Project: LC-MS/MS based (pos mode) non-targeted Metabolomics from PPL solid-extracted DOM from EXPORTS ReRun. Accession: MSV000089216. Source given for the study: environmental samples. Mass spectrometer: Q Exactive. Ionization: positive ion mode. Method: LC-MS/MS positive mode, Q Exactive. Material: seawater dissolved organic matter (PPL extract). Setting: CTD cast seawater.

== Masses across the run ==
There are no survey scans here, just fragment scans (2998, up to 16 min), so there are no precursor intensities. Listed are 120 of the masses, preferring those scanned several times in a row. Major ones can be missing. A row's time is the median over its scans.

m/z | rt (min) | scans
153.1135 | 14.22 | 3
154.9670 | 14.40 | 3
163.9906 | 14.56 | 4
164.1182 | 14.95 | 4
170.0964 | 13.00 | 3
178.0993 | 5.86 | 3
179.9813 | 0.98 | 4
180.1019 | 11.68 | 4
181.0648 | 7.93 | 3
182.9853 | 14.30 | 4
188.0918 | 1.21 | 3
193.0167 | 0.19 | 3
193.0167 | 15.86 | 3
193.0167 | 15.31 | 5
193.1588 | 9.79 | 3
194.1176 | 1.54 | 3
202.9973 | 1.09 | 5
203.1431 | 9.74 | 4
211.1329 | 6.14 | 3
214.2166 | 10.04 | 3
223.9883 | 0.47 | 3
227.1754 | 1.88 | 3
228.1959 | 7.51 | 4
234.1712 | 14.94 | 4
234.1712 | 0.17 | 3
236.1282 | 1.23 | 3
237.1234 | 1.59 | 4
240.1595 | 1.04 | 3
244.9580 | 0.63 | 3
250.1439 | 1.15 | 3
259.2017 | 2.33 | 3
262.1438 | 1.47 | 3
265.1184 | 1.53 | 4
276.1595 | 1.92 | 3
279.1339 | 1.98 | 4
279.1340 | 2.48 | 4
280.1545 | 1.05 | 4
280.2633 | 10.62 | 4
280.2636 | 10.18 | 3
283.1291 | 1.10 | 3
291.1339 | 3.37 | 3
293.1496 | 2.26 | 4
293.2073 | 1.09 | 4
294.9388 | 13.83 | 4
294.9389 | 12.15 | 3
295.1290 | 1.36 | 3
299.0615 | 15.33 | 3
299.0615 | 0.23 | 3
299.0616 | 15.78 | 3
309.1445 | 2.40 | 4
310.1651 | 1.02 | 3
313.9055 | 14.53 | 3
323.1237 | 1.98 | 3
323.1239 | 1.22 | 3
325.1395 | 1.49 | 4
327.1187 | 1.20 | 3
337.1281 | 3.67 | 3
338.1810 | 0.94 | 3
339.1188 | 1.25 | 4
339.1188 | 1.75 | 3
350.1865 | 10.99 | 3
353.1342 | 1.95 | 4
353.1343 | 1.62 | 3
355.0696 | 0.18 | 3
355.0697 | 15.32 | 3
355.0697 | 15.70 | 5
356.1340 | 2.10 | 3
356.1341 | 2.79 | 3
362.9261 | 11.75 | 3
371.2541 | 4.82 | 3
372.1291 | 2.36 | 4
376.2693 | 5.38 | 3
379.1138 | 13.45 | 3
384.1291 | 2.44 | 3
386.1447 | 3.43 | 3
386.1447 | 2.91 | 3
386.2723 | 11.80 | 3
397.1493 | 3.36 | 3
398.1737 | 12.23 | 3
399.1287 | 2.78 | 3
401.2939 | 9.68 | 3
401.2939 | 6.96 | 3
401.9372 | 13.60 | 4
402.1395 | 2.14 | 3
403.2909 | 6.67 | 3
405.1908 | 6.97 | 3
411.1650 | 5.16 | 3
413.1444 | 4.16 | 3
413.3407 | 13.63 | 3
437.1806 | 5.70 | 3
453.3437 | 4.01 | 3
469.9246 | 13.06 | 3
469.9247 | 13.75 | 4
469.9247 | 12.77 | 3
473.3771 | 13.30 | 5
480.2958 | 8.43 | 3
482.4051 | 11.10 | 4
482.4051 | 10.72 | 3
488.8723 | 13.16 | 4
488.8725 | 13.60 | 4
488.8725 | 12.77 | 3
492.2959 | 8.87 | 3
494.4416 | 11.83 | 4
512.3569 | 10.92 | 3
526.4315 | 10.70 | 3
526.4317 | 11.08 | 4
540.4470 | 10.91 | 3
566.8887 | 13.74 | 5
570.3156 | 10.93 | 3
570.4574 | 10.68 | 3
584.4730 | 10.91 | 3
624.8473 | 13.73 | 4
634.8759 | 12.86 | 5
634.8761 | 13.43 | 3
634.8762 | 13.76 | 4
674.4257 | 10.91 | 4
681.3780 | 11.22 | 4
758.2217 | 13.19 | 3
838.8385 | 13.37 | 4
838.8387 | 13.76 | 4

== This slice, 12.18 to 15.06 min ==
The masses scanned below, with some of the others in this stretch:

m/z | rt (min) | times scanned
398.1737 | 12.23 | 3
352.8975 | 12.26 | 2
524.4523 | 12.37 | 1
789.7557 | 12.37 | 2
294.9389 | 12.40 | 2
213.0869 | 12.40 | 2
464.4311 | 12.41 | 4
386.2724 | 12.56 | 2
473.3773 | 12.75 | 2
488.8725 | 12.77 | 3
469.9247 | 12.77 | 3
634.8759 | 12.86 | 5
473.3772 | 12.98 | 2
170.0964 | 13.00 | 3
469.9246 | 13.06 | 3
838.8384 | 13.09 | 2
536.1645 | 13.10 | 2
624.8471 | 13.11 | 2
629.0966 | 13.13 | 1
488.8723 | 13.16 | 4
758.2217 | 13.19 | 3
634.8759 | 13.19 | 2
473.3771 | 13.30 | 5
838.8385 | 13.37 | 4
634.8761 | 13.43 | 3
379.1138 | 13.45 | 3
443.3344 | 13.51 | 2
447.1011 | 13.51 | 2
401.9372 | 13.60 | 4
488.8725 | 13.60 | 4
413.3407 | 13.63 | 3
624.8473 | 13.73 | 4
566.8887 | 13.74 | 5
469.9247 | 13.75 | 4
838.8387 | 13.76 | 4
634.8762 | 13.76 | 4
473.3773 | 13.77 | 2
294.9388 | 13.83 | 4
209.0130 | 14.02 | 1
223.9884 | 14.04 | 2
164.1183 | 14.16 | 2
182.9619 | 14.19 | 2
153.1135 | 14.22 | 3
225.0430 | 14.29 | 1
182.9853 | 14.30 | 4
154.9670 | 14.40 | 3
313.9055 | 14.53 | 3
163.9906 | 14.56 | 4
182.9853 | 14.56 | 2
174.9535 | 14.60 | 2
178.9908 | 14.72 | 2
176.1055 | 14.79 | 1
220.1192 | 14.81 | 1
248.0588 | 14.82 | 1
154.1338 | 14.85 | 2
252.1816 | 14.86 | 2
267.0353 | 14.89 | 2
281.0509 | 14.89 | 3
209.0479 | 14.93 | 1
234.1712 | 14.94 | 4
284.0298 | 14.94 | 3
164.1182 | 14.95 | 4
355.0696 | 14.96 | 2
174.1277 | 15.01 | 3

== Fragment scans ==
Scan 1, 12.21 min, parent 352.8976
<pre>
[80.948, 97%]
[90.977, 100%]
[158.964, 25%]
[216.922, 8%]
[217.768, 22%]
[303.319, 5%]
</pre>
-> Reads as inorganic or metal-containing ion.

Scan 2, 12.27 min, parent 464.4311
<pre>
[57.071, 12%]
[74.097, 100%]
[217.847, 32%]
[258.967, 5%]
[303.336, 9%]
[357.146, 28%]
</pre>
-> By mass alone: 74.097 C4H12N+, 57.071 C4H9+.

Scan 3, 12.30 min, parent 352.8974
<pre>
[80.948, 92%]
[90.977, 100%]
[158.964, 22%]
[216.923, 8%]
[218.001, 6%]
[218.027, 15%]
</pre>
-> Reads as inorganic or metal-containing ion.

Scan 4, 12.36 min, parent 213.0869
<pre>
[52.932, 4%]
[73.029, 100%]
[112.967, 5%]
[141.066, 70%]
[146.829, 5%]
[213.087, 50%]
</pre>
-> Ion C9H13N2O4+, likely [M+H]+ of C9H12N2O4; structure open.
Fragment ions: 213.087: C9H13N2O4+ (precursor) | 141.066: C6H9N2O2+ (C3H4O2 lost) | 73.029: C3H5O2+ (C6H8N2O2 lost)

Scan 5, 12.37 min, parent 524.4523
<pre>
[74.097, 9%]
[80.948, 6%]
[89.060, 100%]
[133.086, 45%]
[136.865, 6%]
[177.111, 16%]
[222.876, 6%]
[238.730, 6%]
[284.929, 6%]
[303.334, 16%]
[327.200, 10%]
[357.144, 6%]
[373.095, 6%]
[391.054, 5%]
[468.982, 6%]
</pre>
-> By mass alone: 133.086 C6H13O3+, 89.060 C4H9O2+, 74.097 C4H12N+.

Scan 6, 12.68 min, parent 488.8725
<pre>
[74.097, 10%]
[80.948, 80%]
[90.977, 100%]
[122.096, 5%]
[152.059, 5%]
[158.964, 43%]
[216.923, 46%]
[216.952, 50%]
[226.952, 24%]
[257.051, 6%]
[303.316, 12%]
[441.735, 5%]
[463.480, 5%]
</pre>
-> Reads as inorganic or metal-containing ion.

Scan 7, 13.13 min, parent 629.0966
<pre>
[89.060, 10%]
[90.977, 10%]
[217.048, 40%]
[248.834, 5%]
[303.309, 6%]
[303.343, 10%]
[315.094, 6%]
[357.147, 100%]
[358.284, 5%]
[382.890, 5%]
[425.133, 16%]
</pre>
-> Formula candidates: C19H34O17PS2+ 0.78. Top candidate: [M+H]+ of C19H33O17PS2. Under C19H34O17PS2+: peaks explained: 425.133 C13H29O13S+, 89.060 C4H9O2+.

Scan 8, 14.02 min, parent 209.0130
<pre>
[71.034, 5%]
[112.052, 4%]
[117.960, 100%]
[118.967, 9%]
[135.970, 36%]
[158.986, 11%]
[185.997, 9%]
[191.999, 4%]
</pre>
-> Reads as inorganic or metal-containing ion.

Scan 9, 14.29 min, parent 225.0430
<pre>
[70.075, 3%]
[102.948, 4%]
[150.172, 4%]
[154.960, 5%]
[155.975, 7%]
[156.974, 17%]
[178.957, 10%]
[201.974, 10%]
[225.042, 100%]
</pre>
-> Reads as inorganic or metal-containing ion.

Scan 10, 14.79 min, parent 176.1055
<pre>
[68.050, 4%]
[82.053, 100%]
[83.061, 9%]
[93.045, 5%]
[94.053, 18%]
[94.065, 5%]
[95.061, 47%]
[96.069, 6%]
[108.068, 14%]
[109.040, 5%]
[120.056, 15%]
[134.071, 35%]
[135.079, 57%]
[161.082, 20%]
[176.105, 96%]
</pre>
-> By mass alone: 134.071 C7H8N3+, 120.056 C6H6N3+, 94.065 C6H8N+.

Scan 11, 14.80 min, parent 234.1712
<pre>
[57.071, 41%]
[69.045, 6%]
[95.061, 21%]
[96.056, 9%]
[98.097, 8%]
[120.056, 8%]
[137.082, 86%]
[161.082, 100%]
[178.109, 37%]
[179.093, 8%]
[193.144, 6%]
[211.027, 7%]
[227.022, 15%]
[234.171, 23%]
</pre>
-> Ion C12H20N5+, likely [M+H]+ of C12H19N5; structure open.
Fragment ions: 234.171: C12H20N5+ (precursor) | 178.109: C8H12N5+ (C4H8 lost) | 161.082: C8H9N4+ (C4H11N lost) | 137.082: C6H9N4+ (C6H11N lost) | 120.056: C6H6N3+ (C6H14N2 lost) | 98.097: C6H12N+ (C6H8N4 lost) | 96.056: C4H6N3+ (C8H14N2 lost) | 95.061: C5H7N2+ (C7H13N3 lost) | 69.045: C3H5N2+ (C9H15N3 lost) | 57.071: C4H9+ (C8H11N5 lost)

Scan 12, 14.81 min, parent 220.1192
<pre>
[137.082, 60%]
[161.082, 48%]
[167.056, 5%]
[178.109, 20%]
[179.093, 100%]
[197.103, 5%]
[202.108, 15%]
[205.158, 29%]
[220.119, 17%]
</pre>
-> Ion formula probably C10H14N5O+.
Fragment ions: 220.119: C10H14N5O+ (precursor) | 179.093: C8H11N4O+ (C2H3N lost) | 178.109: C8H12N5+ (C2H2O lost) | 161.082: C8H9N4+ (C2H5NO lost) | 137.082: C6H9N4+ (C4H5NO lost)

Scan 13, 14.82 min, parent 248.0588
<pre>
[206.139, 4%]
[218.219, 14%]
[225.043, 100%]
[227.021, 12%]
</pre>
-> Reads as siloxane background ion.

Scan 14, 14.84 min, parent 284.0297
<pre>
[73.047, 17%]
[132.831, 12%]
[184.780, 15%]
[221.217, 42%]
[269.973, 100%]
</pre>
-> Reads as inorganic or metal-containing ion.

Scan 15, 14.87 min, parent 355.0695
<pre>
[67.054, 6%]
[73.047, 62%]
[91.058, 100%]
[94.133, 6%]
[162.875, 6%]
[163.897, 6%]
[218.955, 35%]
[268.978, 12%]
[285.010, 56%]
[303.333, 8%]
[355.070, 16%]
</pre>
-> Reads as siloxane background ion.

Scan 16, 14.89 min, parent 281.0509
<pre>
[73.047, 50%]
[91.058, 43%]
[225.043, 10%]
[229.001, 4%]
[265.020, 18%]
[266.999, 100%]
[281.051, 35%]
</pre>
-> Reads as siloxane background ion.

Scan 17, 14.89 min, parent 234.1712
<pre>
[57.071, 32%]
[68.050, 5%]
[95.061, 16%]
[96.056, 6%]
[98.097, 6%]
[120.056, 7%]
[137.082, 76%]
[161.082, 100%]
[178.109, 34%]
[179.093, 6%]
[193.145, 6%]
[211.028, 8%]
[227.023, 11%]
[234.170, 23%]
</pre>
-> Ion C12H20N5+, likely [M+H]+ of C12H19N5; structure open.
Fragment ions: 234.170: C12H20N5+ (precursor) | 193.145: C10H17N4+ (C2H3N lost) | 178.109: C8H12N5+ (C4H8 lost) | 161.082: C8H9N4+ (C4H11N lost) | 137.082: C6H9N4+ (C6H11N lost) | 120.056: C6H6N3+ (C6H14N2 lost) | 98.097: C6H12N+ (C6H8N4 lost) | 96.056: C4H6N3+ (C8H14N2 lost) | 95.061: C5H7N2+ (C7H13N3 lost) | 68.050: C4H6N+ (C8H14N4 lost) | 57.071: C4H9+ (C8H11N5 lost)

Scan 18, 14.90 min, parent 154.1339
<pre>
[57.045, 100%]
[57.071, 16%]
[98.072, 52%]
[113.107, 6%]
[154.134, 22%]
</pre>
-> Ion C8H16N3+, likely [M+H]+ of C8H15N3; structure open.
Fragment ions: 154.134: C8H16N3+ (precursor) | 113.107: C6H13N2+ (C2H3N lost) | 98.072: C4H8N3+ (C4H8 lost) | 57.071: C4H9+ (C4H7N3 lost) | 57.045: C2H5N2+ (C6H11N lost)

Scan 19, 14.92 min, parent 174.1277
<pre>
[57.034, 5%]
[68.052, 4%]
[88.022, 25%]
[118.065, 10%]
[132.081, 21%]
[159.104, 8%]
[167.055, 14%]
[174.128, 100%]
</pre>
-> Tentatively 2,2,4-Trimethyl-1,2-dihydroquinoline, CC1=CC(C)(C)Nc2ccccc21 (C12H15N, [M+H]+).

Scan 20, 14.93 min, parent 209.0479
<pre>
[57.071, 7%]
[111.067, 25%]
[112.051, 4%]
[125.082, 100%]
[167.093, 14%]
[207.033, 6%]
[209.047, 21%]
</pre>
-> By mass alone: 111.067 C4H7N4+, 57.071 C4H9+.

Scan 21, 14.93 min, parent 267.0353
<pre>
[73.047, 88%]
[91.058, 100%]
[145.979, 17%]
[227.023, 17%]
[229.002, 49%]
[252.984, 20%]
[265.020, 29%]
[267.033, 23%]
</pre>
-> Likely iron adduct ion: FeC8H19O4S+. This scan alone may not settle the call.

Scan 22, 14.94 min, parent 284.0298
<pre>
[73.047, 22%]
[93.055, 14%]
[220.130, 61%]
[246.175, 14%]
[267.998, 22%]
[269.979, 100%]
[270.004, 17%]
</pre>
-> Likely magnesium adduct ion: MgC11H13O5Cl+.

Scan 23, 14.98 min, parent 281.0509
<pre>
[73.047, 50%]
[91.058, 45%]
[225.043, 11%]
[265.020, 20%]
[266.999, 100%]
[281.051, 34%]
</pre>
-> Reads as siloxane background ion.

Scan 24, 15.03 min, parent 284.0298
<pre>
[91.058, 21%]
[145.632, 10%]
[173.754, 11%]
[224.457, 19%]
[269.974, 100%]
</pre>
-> Reads as inorganic or metal-containing ion. This scan alone may not settle the call.

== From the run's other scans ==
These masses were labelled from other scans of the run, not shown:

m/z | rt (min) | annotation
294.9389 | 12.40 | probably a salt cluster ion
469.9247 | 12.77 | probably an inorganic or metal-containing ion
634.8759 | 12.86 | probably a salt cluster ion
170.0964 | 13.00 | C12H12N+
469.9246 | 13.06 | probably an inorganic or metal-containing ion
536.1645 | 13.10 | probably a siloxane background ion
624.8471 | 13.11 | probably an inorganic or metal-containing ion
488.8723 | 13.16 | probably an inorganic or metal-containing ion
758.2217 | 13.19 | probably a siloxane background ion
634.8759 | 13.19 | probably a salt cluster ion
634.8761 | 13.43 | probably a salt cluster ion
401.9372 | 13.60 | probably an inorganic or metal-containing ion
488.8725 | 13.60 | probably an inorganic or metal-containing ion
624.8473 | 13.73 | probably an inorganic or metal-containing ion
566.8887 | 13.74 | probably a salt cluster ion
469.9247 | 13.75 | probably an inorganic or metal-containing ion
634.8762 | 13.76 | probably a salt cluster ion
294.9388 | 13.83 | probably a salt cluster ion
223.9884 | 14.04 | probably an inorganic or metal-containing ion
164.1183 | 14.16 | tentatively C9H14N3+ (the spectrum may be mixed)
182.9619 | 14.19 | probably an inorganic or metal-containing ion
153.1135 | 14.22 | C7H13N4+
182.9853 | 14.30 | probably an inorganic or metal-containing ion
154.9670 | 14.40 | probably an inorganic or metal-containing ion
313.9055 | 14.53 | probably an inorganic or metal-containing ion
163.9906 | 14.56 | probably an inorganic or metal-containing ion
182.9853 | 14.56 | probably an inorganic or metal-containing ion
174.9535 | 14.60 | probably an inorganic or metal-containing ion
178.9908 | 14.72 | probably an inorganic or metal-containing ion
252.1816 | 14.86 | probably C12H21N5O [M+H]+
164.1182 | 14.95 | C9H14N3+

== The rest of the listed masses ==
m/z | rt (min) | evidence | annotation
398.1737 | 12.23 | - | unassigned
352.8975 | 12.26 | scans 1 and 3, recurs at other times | probably an inorganic or metal-containing ion (perhaps background, or a peak's tail)
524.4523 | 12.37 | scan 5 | unassigned
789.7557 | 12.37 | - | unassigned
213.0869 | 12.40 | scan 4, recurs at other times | probably C9H12N2O4 [M+H]+ (perhaps background, or a peak's tail)
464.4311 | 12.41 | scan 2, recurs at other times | unassigned (perhaps background, or a peak's tail)
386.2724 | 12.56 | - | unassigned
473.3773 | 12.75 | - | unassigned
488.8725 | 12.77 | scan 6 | probably an inorganic or metal-containing ion
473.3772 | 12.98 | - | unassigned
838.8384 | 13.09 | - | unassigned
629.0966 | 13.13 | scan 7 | unassigned
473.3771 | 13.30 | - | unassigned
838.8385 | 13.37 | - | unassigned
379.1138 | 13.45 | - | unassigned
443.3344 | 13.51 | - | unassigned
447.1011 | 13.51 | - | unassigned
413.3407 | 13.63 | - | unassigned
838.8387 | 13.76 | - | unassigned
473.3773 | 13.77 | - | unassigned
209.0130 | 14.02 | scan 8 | probably an inorganic or metal-containing ion
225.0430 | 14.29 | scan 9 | probably an inorganic or metal-containing ion
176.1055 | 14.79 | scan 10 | unassigned
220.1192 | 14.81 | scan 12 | tentatively C10H14N5O+
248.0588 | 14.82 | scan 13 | probably a siloxane background ion
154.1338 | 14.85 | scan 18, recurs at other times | probably C8H15N3 [M+H]+ (perhaps background, or a peak's tail)
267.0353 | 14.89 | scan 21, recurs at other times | probably an iron adduct ion (perhaps background, or a peak's tail)
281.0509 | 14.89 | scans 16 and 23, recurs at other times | probably a siloxane background ion (perhaps background, or a peak's tail)
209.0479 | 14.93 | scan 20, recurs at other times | unassigned (perhaps background, or a peak's tail)
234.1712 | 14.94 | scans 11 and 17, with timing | probably [M+H-H2O]+ of the molecule that gives 252.1816 (C12H21N5O)
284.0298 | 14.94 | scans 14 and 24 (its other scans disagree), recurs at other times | probably an inorganic or metal-containing ion (perhaps background, or a peak's tail)
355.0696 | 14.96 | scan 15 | probably a siloxane background ion
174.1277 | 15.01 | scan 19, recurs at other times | tentatively 2,2,4-Trimethyl-1,2-dihydroquinoline, C12H15N [M+H]+, usually a lab contaminant (perhaps background, or a peak's tail)

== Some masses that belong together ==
- At 14.86 min, 2 masses probably come from one molecule, C12H21N5O: 252.1816 [M+H]+ and 234.1712 [M+H-H2O]+.